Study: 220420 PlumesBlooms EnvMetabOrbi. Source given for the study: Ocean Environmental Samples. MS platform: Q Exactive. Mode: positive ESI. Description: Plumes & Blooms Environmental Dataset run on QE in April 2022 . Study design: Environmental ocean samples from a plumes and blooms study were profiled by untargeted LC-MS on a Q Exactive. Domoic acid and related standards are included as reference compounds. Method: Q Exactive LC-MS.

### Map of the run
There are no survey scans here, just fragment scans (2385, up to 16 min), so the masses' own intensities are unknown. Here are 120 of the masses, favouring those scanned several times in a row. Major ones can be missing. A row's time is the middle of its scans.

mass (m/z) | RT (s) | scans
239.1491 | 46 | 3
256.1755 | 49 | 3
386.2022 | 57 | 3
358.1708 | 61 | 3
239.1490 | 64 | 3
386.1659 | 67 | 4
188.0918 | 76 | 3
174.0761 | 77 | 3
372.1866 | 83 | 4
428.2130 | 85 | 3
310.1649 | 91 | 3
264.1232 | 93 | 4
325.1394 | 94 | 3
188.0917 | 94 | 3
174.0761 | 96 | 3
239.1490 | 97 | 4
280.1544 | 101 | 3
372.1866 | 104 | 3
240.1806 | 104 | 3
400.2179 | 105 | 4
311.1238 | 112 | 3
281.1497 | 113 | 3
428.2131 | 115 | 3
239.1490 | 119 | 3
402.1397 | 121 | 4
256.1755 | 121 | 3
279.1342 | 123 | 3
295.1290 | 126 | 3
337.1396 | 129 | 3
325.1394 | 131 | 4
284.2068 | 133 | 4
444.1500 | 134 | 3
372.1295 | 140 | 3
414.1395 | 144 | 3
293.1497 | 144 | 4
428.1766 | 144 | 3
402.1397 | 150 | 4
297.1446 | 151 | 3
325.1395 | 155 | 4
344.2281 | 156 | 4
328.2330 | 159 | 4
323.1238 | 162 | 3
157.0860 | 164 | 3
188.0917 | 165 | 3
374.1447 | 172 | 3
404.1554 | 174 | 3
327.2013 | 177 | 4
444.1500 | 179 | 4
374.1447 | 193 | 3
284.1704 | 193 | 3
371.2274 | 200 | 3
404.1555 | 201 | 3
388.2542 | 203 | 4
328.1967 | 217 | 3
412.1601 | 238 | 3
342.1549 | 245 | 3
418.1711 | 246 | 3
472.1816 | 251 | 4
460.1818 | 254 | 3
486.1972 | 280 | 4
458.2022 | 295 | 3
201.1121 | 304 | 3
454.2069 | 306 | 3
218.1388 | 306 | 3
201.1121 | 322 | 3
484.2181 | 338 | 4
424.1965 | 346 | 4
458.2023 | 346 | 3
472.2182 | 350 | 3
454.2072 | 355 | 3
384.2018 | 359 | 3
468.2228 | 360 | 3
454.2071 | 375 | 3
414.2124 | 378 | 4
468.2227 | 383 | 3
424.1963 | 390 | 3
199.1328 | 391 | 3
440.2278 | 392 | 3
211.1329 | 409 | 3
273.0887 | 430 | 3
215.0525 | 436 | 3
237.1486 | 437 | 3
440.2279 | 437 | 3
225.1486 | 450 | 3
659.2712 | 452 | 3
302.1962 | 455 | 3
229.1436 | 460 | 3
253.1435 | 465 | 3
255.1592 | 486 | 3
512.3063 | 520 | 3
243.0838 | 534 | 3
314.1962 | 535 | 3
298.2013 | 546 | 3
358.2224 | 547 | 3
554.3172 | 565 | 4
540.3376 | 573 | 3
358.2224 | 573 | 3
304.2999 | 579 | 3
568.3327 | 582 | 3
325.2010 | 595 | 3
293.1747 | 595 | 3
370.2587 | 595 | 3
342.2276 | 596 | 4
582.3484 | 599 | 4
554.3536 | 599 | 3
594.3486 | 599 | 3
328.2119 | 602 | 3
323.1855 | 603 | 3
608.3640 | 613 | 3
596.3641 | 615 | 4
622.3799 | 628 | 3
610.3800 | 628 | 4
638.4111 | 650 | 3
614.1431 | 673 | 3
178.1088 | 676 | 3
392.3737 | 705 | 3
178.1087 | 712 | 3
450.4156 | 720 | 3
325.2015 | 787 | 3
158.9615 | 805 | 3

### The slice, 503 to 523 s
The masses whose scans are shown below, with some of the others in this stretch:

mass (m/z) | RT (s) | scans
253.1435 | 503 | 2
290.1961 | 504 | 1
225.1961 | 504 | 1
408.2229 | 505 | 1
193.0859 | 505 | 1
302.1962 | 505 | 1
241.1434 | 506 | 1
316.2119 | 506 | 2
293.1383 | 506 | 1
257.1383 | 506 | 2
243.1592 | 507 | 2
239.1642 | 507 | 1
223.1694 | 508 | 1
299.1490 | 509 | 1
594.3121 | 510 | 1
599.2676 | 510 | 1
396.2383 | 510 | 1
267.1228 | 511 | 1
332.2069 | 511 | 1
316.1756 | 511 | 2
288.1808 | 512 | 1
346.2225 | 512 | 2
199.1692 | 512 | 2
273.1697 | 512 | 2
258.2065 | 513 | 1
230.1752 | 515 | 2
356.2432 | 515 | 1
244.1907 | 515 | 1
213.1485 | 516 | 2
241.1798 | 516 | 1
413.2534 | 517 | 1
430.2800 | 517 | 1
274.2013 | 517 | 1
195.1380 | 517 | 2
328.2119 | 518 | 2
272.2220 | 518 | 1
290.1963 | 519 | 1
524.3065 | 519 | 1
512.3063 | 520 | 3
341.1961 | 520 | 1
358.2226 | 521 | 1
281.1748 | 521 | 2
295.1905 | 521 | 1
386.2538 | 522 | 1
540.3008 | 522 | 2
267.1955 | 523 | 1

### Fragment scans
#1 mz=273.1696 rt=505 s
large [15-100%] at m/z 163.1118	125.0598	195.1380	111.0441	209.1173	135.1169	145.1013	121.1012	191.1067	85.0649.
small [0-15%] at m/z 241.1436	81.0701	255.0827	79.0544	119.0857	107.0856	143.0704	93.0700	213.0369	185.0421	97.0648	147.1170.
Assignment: Likely formula C14H24O5 ([M+H]+, ion C14H25O5+).
Annotated peaks:
241.1436 = C13H21O4+ (loss of CH4O)
209.1173 = C12H17O3+
195.1380 = C12H19O2+ (loss of C2H6O3)
191.1067 = C12H15O2+
163.1118 = C11H15O+
145.1013 = C11H13+
143.0704 = C7H11O3+
135.1169 = C10H15+
125.0598 = C7H9O2+
121.1012 = C9H13+
119.0857 = C9H11+
111.0441 = C6H7O2+
107.0856 = C8H11+
93.0700 = C7H9+
85.0649 = C5H9O+
81.0701 = C6H9+
79.0544 = C6H7+

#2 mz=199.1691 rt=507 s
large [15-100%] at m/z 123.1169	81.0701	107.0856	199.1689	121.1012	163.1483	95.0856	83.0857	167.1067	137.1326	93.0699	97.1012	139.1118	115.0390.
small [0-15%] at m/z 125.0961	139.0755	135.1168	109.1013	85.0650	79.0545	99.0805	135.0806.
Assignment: Likely formula C12H22O2 ([M+H]+, ion C12H23O2+).
Annotated peaks:
199.1689 = precursor
163.1483 = C12H19+ (loss of 2 H2O)
139.1118 = C9H15O+ (loss of C3H8O)
137.1326 = C10H17+ (loss of C2H6O2)
135.1168 = C10H15+
125.0961 = C8H13O+ (loss of C4H10O)
123.1169 = C9H15+ (loss of C3H8O2)
121.1012 = C9H13+
109.1013 = C8H13+ (loss of C4H10O2)
107.0856 = C8H11+
99.0805 = C6H11O+
97.1012 = C7H13+
95.0856 = C7H11+
93.0699 = C7H9+
85.0650 = C5H9O+
83.0857 = C6H11+
81.0701 = C6H9+
79.0545 = C6H7+

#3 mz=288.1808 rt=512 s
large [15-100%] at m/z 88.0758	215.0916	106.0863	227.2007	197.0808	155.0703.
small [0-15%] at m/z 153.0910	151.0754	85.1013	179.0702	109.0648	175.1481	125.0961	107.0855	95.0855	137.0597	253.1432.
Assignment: Composition C14H26NO5+; not identified further.
Annotated peaks:
215.0916 = C10H15O5+ (loss of C4H11N)
155.0703 = C8H11O3+
153.0910 = C9H13O2+
151.0754 = C9H11O2+

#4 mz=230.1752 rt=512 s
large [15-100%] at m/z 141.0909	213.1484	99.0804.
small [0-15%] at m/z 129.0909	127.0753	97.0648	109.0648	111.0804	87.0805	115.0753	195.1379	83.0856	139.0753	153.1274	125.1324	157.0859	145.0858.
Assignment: Likely formula C12H20O3 ([M+NH4]+, ion C12H24NO3+).
Annotated peaks:
213.1484 = C12H21O3+ (loss of NH3)
195.1379 = C12H19O2+ (loss of H2O + NH3)
141.0909 = C8H13O2+ (loss of C4H11NO)
129.0909 = C7H13O2+
127.0753 = C7H11O2+
115.0753 = C6H11O2+
111.0804 = C7H11O+
109.0648 = C7H9O+
99.0804 = C6H11O+
97.0648 = C6H9O+
87.0805 = C5H11O+

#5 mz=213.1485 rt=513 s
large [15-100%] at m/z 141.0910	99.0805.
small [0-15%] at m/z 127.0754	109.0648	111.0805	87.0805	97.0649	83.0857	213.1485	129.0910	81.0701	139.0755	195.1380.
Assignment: Comes out with scan 4, and the two masses fit one molecule, C12H20O3, as [M+NH4]+ there and [M+H]+ here. So this ion is probably C12H21O3+.
Annotated peaks:
213.1485 = precursor
141.0910 = C8H13O2+ (loss of C4H8O)
129.0910 = C7H13O2+ (loss of C5H8O)
127.0754 = C7H11O2+ (loss of C5H10O)
111.0805 = C7H11O+
109.0648 = C7H9O+
99.0805 = C6H11O+
97.0649 = C6H9O+
87.0805 = C5H11O+
83.0857 = C6H11+

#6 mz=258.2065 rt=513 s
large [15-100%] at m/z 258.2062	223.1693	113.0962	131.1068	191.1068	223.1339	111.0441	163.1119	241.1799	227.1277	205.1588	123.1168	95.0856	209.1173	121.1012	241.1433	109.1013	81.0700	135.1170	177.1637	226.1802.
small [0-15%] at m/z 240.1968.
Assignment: Likely formula C14H24O3 ([M+NH4]+, ion C14H28NO3+).
Annotated peaks:
258.2062 = precursor
241.1799 = C14H25O3+ (loss of NH3)
240.1968 = C14H26NO2+ (loss of H2O)
226.1802 = C13H24NO2+ (loss of CH4O)
223.1693 = C14H23O2+ (loss of H2O + NH3)
205.1588 = C14H21O+ (loss of 2 H2O + NH3)
177.1637 = C13H21+
163.1119 = C11H15O+
135.1170 = C10H15+
131.1068 = C7H15O2+
123.1168 = C9H15+
121.1012 = C9H13+
113.0962 = C7H13O+
111.0441 = C6H7O2+
109.1013 = C8H13+
95.0856 = C7H11+
81.0700 = C6H9+

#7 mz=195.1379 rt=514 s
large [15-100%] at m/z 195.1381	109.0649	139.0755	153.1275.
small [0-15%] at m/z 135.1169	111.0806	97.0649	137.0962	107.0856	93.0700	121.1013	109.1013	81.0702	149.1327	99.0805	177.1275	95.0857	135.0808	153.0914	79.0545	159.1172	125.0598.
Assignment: Composition C12H19O2+; not identified further.
Annotated peaks:
195.1381 = precursor
177.1275 = C12H17O+ (loss of H2O)
159.1172 = C12H15+ (loss of 2 H2O)
153.1275 = C10H17O+ (loss of C2H2O)
153.0914 = C9H13O2+ (loss of C3H6)
149.1327 = C11H17+ (loss of CH2O2)
139.0755 = C8H11O2+ (loss of C4H8)
137.0962 = C9H13O+ (loss of C3H6O)
135.1169 = C10H15+ (loss of C2H4O2)
135.0808 = C9H11O+ (loss of C3H8O)
125.0598 = C7H9O2+ (loss of C5H10)
121.1013 = C9H13+ (loss of C3H6O2)
111.0806 = C7H11O+ (loss of C5H8O)
109.1013 = C8H13+ (loss of C4H6O2)
109.0649 = C7H9O+ (loss of C5H10O)
107.0856 = C8H11+ (loss of C4H8O2)
99.0805 = C6H11O+ (loss of C6H8O)
97.0649 = C6H9O+ (loss of C6H10O)
95.0857 = C7H11+
93.0700 = C7H9+
81.0702 = C6H9+
79.0545 = C6H7+

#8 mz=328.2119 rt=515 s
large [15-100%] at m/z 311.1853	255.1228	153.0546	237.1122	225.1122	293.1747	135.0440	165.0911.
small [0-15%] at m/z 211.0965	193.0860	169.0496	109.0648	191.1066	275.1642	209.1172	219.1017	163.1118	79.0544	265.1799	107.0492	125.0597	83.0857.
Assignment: Likely formula C17H26O5 ([M+NH4]+, ion C17H30NO5+).
Annotated peaks:
311.1853 = C17H27O5+ (loss of NH3)
293.1747 = C17H25O4+ (loss of H2O + NH3)
275.1642 = C17H23O3+ (loss of 2 H2O + NH3)
265.1799 = C16H25O3+ (loss of CH5NO2)
255.1228 = C13H19O5+ (loss of C4H11N)
225.1122 = C12H17O4+
211.0965 = C11H15O4+
209.1172 = C12H17O3+
169.0496 = C8H9O4+
165.0911 = C10H13O2+
163.1118 = C11H15O+
153.0546 = C8H9O3+
135.0440 = C8H7O2+
125.0597 = C7H9O2+
109.0648 = C7H9O+
107.0492 = C7H7O+
83.0857 = C6H11+
79.0544 = C6H7+

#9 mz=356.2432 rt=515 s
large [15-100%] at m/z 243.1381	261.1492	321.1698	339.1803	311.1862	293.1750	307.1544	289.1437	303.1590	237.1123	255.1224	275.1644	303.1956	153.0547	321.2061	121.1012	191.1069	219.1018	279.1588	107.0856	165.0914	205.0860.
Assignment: Tentative composition C19H34NO5+.
Annotated peaks:
321.2061 = C19H29O4+ (loss of H2O + NH3)
311.1862 = C17H27O5+ (loss of C2H7N)
303.1956 = C19H27O3+ (loss of 2 H2O + NH3)
293.1750 = C17H25O4+
279.1588 = C16H23O4+
275.1644 = C17H23O3+
261.1492 = C16H21O3+
255.1224 = C13H19O5+
243.1381 = C16H19O2+
191.1069 = C12H15O2+
165.0914 = C10H13O2+
153.0547 = C8H9O3+
121.1012 = C9H13+
107.0856 = C8H11+

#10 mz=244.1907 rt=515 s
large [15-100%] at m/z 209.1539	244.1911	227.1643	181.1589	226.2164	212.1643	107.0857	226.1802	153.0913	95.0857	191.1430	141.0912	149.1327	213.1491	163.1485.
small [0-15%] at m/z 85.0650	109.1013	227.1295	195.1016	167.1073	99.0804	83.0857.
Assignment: Composition C13H26NO3+; not identified further.
Annotated peaks:
244.1911 = precursor
227.1643 = C13H23O3+ (loss of NH3)
226.1802 = C13H24NO2+ (loss of H2O)
213.1491 = C12H21O3+ (loss of CH5N)
212.1643 = C12H22NO2+ (loss of CH4O)
209.1539 = C13H21O2+ (loss of H2O + NH3)
191.1430 = C13H19O+ (loss of 2 H2O + NH3)
181.1589 = C12H21O+ (loss of CH5NO2)
167.1073 = C10H15O2+
163.1485 = C12H19+
149.1327 = C11H17+
141.0912 = C8H13O2+
109.1013 = C8H13+
107.0857 = C8H11+
99.0804 = C6H11O+
95.0857 = C7H11+
85.0650 = C5H9O+
83.0857 = C6H11+

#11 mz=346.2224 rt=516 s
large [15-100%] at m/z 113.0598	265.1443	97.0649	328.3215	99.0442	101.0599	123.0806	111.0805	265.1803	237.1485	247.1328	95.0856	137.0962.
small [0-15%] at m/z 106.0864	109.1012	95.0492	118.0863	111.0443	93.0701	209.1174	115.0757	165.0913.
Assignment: Tentative composition C17H32NO6+.
Annotated peaks:
265.1803 = C16H25O3+
265.1443 = C15H21O4+
247.1328 = C15H19O3+
237.1485 = C14H21O3+
165.0913 = C10H13O2+
137.0962 = C9H13O+
123.0806 = C8H11O+
115.0757 = C6H11O2+
113.0598 = C6H9O2+
111.0805 = C7H11O+
111.0443 = C6H7O2+
109.1012 = C8H13+
101.0599 = C5H9O2+
99.0442 = C5H7O2+
97.0649 = C6H9O+
95.0856 = C7H11+
95.0492 = C6H7O+
93.0701 = C7H9+

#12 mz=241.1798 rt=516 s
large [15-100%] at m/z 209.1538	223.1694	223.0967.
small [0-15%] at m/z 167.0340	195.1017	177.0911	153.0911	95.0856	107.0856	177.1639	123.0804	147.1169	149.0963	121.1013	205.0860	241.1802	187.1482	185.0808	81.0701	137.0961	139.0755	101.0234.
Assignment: Appears at about the same time as scan 6, and the two masses fit one molecule, C14H24O3, as [M+NH4]+ there and [M+H]+ here. That would make the ion C14H25O3+.
Annotated peaks:
241.1802 = precursor
223.1694 = C14H23O2+ (loss of H2O)
209.1538 = C13H21O2+ (loss of CH4O)
187.1482 = C14H19+ (loss of 3 H2O)
177.1639 = C13H21+ (loss of CH2O2 + H2O)
153.0911 = C9H13O2+ (loss of C5H12O)
147.1169 = C11H15+
139.0755 = C8H11O2+
137.0961 = C9H13O+
123.0804 = C8H11O+
121.1013 = C9H13+
107.0856 = C8H11+
101.0234 = C4H5O3+
95.0856 = C7H11+
81.0701 = C6H9+

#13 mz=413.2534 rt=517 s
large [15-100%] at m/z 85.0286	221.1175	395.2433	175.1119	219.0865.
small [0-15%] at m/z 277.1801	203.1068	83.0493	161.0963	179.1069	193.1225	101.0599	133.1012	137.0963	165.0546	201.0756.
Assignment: Tentative composition C22H37O7+.
Annotated peaks:
395.2433 = C22H35O6+ (loss of H2O)
277.1801 = C17H25O3+
221.1175 = C13H17O3+
219.0865 = C9H15O6+
203.1068 = C13H15O2+
175.1119 = C12H15O+
161.0963 = C11H13O+
85.0286 = C4H5O2+
83.0493 = C5H7O+

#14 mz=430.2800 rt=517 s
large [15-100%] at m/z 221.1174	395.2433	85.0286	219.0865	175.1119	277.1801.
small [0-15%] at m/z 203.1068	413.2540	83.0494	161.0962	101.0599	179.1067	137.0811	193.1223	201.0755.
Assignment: Composition C22H40NO7+; not identified further.
Annotated peaks:
413.2540 = C22H37O7+ (loss of NH3)
395.2433 = C22H35O6+ (loss of H2O + NH3)
221.1174 = C13H17O3+
219.0865 = C9H15O6+
203.1068 = C13H15O2+
175.1119 = C12H15O+
161.0962 = C11H13O+
85.0286 = C4H5O2+
83.0494 = C5H7O+

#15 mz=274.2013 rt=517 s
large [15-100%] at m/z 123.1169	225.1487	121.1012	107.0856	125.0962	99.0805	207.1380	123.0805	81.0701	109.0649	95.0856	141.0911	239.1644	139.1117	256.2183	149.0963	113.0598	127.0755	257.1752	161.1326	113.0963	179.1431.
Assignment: Composition C14H28NO4+; not identified further.
Annotated peaks:
257.1752 = C14H25O4+ (loss of NH3)
239.1644 = C14H23O3+ (loss of H2O + NH3)
225.1487 = C13H21O3+
207.1380 = C13H19O2+
179.1431 = C12H19O+
161.1326 = C12H17+
149.0963 = C10H13O+
141.0911 = C8H13O2+
139.1117 = C9H15O+
127.0755 = C7H11O2+
125.0962 = C8H13O+
123.1169 = C9H15+
123.0805 = C8H11O+
121.1012 = C9H13+
113.0963 = C7H13O+
113.0598 = C6H9O2+
109.0649 = C7H9O+
107.0856 = C8H11+
99.0805 = C6H11O+
95.0856 = C7H11+
81.0701 = C6H9+

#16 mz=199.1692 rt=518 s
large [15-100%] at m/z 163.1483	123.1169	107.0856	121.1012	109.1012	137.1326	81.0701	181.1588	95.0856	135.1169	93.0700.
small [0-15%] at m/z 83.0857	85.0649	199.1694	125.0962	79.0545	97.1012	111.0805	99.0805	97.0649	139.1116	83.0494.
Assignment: Likely formula C12H22O2 ([M+H]+, ion C12H23O2+).
Annotated peaks:
199.1694 = precursor
181.1588 = C12H21O+ (loss of H2O)
163.1483 = C12H19+ (loss of 2 H2O)
139.1116 = C9H15O+ (loss of C3H8O)
137.1326 = C10H17+ (loss of C2H6O2)
135.1169 = C10H15+
125.0962 = C8H13O+ (loss of C4H10O)
123.1169 = C9H15+ (loss of C3H8O2)
121.1012 = C9H13+
111.0805 = C7H11O+ (loss of C5H12O)
109.1012 = C8H13+ (loss of C4H10O2)
107.0856 = C8H11+
99.0805 = C6H11O+
97.1012 = C7H13+
97.0649 = C6H9O+
95.0856 = C7H11+
93.0700 = C7H9+
85.0649 = C5H9O+
83.0857 = C6H11+
81.0701 = C6H9+
79.0545 = C6H7+

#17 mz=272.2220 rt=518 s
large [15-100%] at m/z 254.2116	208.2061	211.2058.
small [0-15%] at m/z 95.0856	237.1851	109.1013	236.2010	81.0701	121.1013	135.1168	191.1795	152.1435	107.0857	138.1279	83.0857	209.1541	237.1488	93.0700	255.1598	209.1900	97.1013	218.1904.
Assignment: Likely formula C15H29NO3 ([M+H]+, ion C15H30NO3+).
Structure candidates for C15H29NO3 [M+H]+, most likely first:
15-amino-15-oxopentadecanoic acid, NC(=O)CCCCCCCCCCCCCC(=O)O (in silico) (0.16)
not listed (0.84)
Annotated peaks:
254.2116 = C15H28NO2+ (loss of H2O)
237.1851 = C15H25O2+ (loss of H2O + NH3)
236.2010 = C15H26NO+ (loss of 2 H2O)
218.1904 = C15H24N+ (loss of 3 H2O)
211.2058 = C14H27O+ (loss of CH3NO2)
209.1900 = C14H25O+ (loss of CH5NO2)
209.1541 = C13H21O2+
208.2061 = C14H26N+ (loss of CH2O2 + H2O)
191.1795 = C14H23+
152.1435 = C10H18N+
138.1279 = C9H16N+
135.1168 = C10H15+
121.1013 = C9H13+
109.1013 = C8H13+
107.0857 = C8H11+
97.1013 = C7H13+
95.0856 = C7H11+
93.0700 = C7H9+
83.0857 = C6H11+
81.0701 = C6H9+

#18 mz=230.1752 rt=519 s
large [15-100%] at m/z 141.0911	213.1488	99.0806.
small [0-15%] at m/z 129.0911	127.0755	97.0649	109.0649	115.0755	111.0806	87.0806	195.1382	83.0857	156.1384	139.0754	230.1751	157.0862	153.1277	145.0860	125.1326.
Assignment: Likely formula C12H20O3 ([M+NH4]+, ion C12H24NO3+).
Annotated peaks:
230.1751 = precursor
213.1488 = C12H21O3+ (loss of NH3)
195.1382 = C12H19O2+ (loss of H2O + NH3)
141.0911 = C8H13O2+ (loss of C4H11NO)
129.0911 = C7H13O2+
127.0755 = C7H11O2+
115.0755 = C6H11O2+
111.0806 = C7H11O+
109.0649 = C7H9O+
99.0806 = C6H11O+
97.0649 = C6H9O+
87.0806 = C5H11O+

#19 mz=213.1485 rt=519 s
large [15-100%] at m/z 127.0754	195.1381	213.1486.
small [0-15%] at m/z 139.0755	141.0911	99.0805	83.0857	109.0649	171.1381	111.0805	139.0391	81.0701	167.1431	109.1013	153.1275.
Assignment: Appears at about the same time as scan 4, and together they fit one molecule, C12H20O3, as [M+NH4]+ there and [M+H]+ here. The ion is then C12H21O3+.
Annotated peaks:
213.1486 = precursor
195.1381 = C12H19O2+ (loss of H2O)
171.1381 = C10H19O2+ (loss of C2H2O)
141.0911 = C8H13O2+ (loss of C4H8O)
139.0755 = C8H11O2+ (loss of C4H10O)
127.0754 = C7H11O2+ (loss of C5H10O)
111.0805 = C7H11O+
109.0649 = C7H9O+
99.0805 = C6H11O+
83.0857 = C6H11+

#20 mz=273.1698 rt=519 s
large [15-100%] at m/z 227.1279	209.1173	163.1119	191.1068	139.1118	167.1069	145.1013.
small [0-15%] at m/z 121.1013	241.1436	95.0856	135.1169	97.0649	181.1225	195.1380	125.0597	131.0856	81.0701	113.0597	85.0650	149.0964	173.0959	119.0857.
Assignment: Likely formula C14H24O5 ([M+H]+, ion C14H25O5+).
Annotated peaks:
241.1436 = C13H21O4+ (loss of CH4O)
227.1279 = C12H19O4+ (loss of C2H6O)
209.1173 = C12H17O3+
195.1380 = C12H19O2+ (loss of C2H6O3)
191.1068 = C12H15O2+
181.1225 = C11H17O2+ (loss of C3H8O3)
173.0959 = C12H13O+
167.1069 = C10H15O2+
163.1119 = C11H15O+
149.0964 = C10H13O+
145.1013 = C11H13+
139.1118 = C9H15O+
135.1169 = C10H15+
131.0856 = C10H11+
125.0597 = C7H9O2+
121.1013 = C9H13+
119.0857 = C9H11+
113.0597 = C6H9O2+
97.0649 = C6H9O+
95.0856 = C7H11+
85.0650 = C5H9O+
81.0701 = C6H9+

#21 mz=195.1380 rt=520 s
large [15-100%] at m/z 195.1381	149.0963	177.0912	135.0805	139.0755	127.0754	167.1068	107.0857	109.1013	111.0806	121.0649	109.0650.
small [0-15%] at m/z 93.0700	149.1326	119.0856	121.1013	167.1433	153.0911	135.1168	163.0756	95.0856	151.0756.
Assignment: Composition C12H19O2+; not identified further.
Annotated peaks:
195.1381 = precursor
167.1433 = C11H19O+ (loss of CO)
167.1068 = C10H15O2+ (loss of C2H4)
153.0911 = C9H13O2+ (loss of C3H6)
151.0756 = C9H11O2+ (loss of C3H8)
149.1326 = C11H17+ (loss of CH2O2)
149.0963 = C10H13O+ (loss of C2H6O)
139.0755 = C8H11O2+ (loss of C4H8)
135.1168 = C10H15+ (loss of C2H4O2)
135.0805 = C9H11O+ (loss of C3H8O)
127.0754 = C7H11O2+ (loss of C5H8)
121.1013 = C9H13+ (loss of C3H6O2)
121.0649 = C8H9O+ (loss of C4H10O)
119.0856 = C9H11+ (loss of C3H8O2)
111.0806 = C7H11O+ (loss of C5H8O)
109.1013 = C8H13+ (loss of C4H6O2)
109.0650 = C7H9O+ (loss of C5H10O)
107.0857 = C8H11+ (loss of C4H8O2)
95.0856 = C7H11+
93.0700 = C7H9+

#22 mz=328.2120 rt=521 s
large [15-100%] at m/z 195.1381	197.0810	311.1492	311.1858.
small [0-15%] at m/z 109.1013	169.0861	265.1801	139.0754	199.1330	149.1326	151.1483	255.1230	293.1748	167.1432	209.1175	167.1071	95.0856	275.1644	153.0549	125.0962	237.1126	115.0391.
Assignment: Likely formula C17H26O5 ([M+NH4]+, ion C17H30NO5+).
Annotated peaks:
311.1858 = C17H27O5+ (loss of NH3)
293.1748 = C17H25O4+ (loss of H2O + NH3)
275.1644 = C17H23O3+ (loss of 2 H2O + NH3)
265.1801 = C16H25O3+ (loss of CH5NO2)
255.1230 = C13H19O5+ (loss of C4H11N)
209.1175 = C12H17O3+
199.1330 = C11H19O3+
197.0810 = C10H13O4+
195.1381 = C12H19O2+
169.0861 = C9H13O3+
167.1432 = C11H19O+
167.1071 = C10H15O2+
153.0549 = C8H9O3+
151.1483 = C11H19+
149.1326 = C11H17+
139.0754 = C8H11O2+
125.0962 = C8H13O+
115.0391 = C5H7O3+
109.1013 = C8H13+
95.0856 = C7H11+

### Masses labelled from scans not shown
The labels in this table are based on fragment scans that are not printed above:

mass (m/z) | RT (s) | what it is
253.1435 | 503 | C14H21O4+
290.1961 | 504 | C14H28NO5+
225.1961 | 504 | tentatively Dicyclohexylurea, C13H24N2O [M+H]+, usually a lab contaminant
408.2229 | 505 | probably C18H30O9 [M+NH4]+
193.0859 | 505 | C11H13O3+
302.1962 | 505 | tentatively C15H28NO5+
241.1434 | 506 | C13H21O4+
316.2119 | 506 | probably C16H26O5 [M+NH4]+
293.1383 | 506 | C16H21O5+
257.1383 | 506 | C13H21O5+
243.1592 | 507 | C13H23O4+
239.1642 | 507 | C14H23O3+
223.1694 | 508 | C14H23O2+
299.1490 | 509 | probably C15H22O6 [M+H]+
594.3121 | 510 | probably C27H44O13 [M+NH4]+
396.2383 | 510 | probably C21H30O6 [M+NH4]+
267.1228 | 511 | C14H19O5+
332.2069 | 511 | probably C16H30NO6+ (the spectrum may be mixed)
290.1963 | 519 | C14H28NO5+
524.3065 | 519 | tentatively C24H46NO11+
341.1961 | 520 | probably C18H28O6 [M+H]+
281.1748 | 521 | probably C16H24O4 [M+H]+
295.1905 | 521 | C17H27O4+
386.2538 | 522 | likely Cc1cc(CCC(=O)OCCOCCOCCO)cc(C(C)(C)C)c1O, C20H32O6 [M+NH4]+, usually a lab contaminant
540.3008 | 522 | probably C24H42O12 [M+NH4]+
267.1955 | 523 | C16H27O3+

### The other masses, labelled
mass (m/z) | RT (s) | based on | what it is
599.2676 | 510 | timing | probably [M+Na]+ of the molecule that gives 594.3121 (C27H44O13)
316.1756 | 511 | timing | probably [M+NH4]+ of the molecule that gives 299.1490 (C15H22O6)
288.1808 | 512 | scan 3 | C14H26NO5+
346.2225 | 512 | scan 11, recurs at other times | tentatively C17H32NO6+ (perhaps background, or a peak's tail)
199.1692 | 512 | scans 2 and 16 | probably C12H22O2 [M+H]+
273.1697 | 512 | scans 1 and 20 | probably C14H24O5 [M+H]+
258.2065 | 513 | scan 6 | probably C14H24O3 [M+NH4]+
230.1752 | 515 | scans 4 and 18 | probably C12H20O3 [M+NH4]+
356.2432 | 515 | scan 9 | tentatively C19H34NO5+
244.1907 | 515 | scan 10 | C13H26NO3+
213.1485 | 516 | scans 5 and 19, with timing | probably [M+H]+ of the molecule that gives 230.1752 (C12H20O3)
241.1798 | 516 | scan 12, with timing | probably [M+H]+ of the molecule that gives 258.2065 (C14H24O3)
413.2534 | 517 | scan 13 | tentatively C22H37O7+
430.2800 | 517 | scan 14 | C22H40NO7+
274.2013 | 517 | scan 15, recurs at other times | C14H28NO4+ (perhaps background, or a peak's tail)
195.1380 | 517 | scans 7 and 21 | C12H19O2+
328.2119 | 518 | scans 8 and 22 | probably C17H26O5 [M+NH4]+
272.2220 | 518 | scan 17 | probably C15H29NO3 [M+H]+
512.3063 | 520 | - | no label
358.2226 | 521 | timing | probably [M+NH4]+ of the molecule that gives 341.1961 (C18H28O6)

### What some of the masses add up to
- At 509 s, 2 masses probably come from one molecule, C15H22O6: 299.1490 [M+H]+ and 316.1756 [M+NH4]+.
- At 510 s, 2 masses probably come from one molecule, C27H44O13: 594.3121 [M+NH4]+ and 599.2676 [M+Na]+.
- At 513 s, 2 masses probably come from one molecule, C14H24O3: 258.2065 [M+NH4]+ and 241.1798 [M+H]+.
- At 515 s, 2 masses probably come from one molecule, C12H20O3: 230.1752 [M+NH4]+ and 213.1485 [M+H]+.
- At 520 s, 2 masses probably come from one molecule, C18H28O6: 341.1961 [M+H]+ and 358.2226 [M+NH4]+.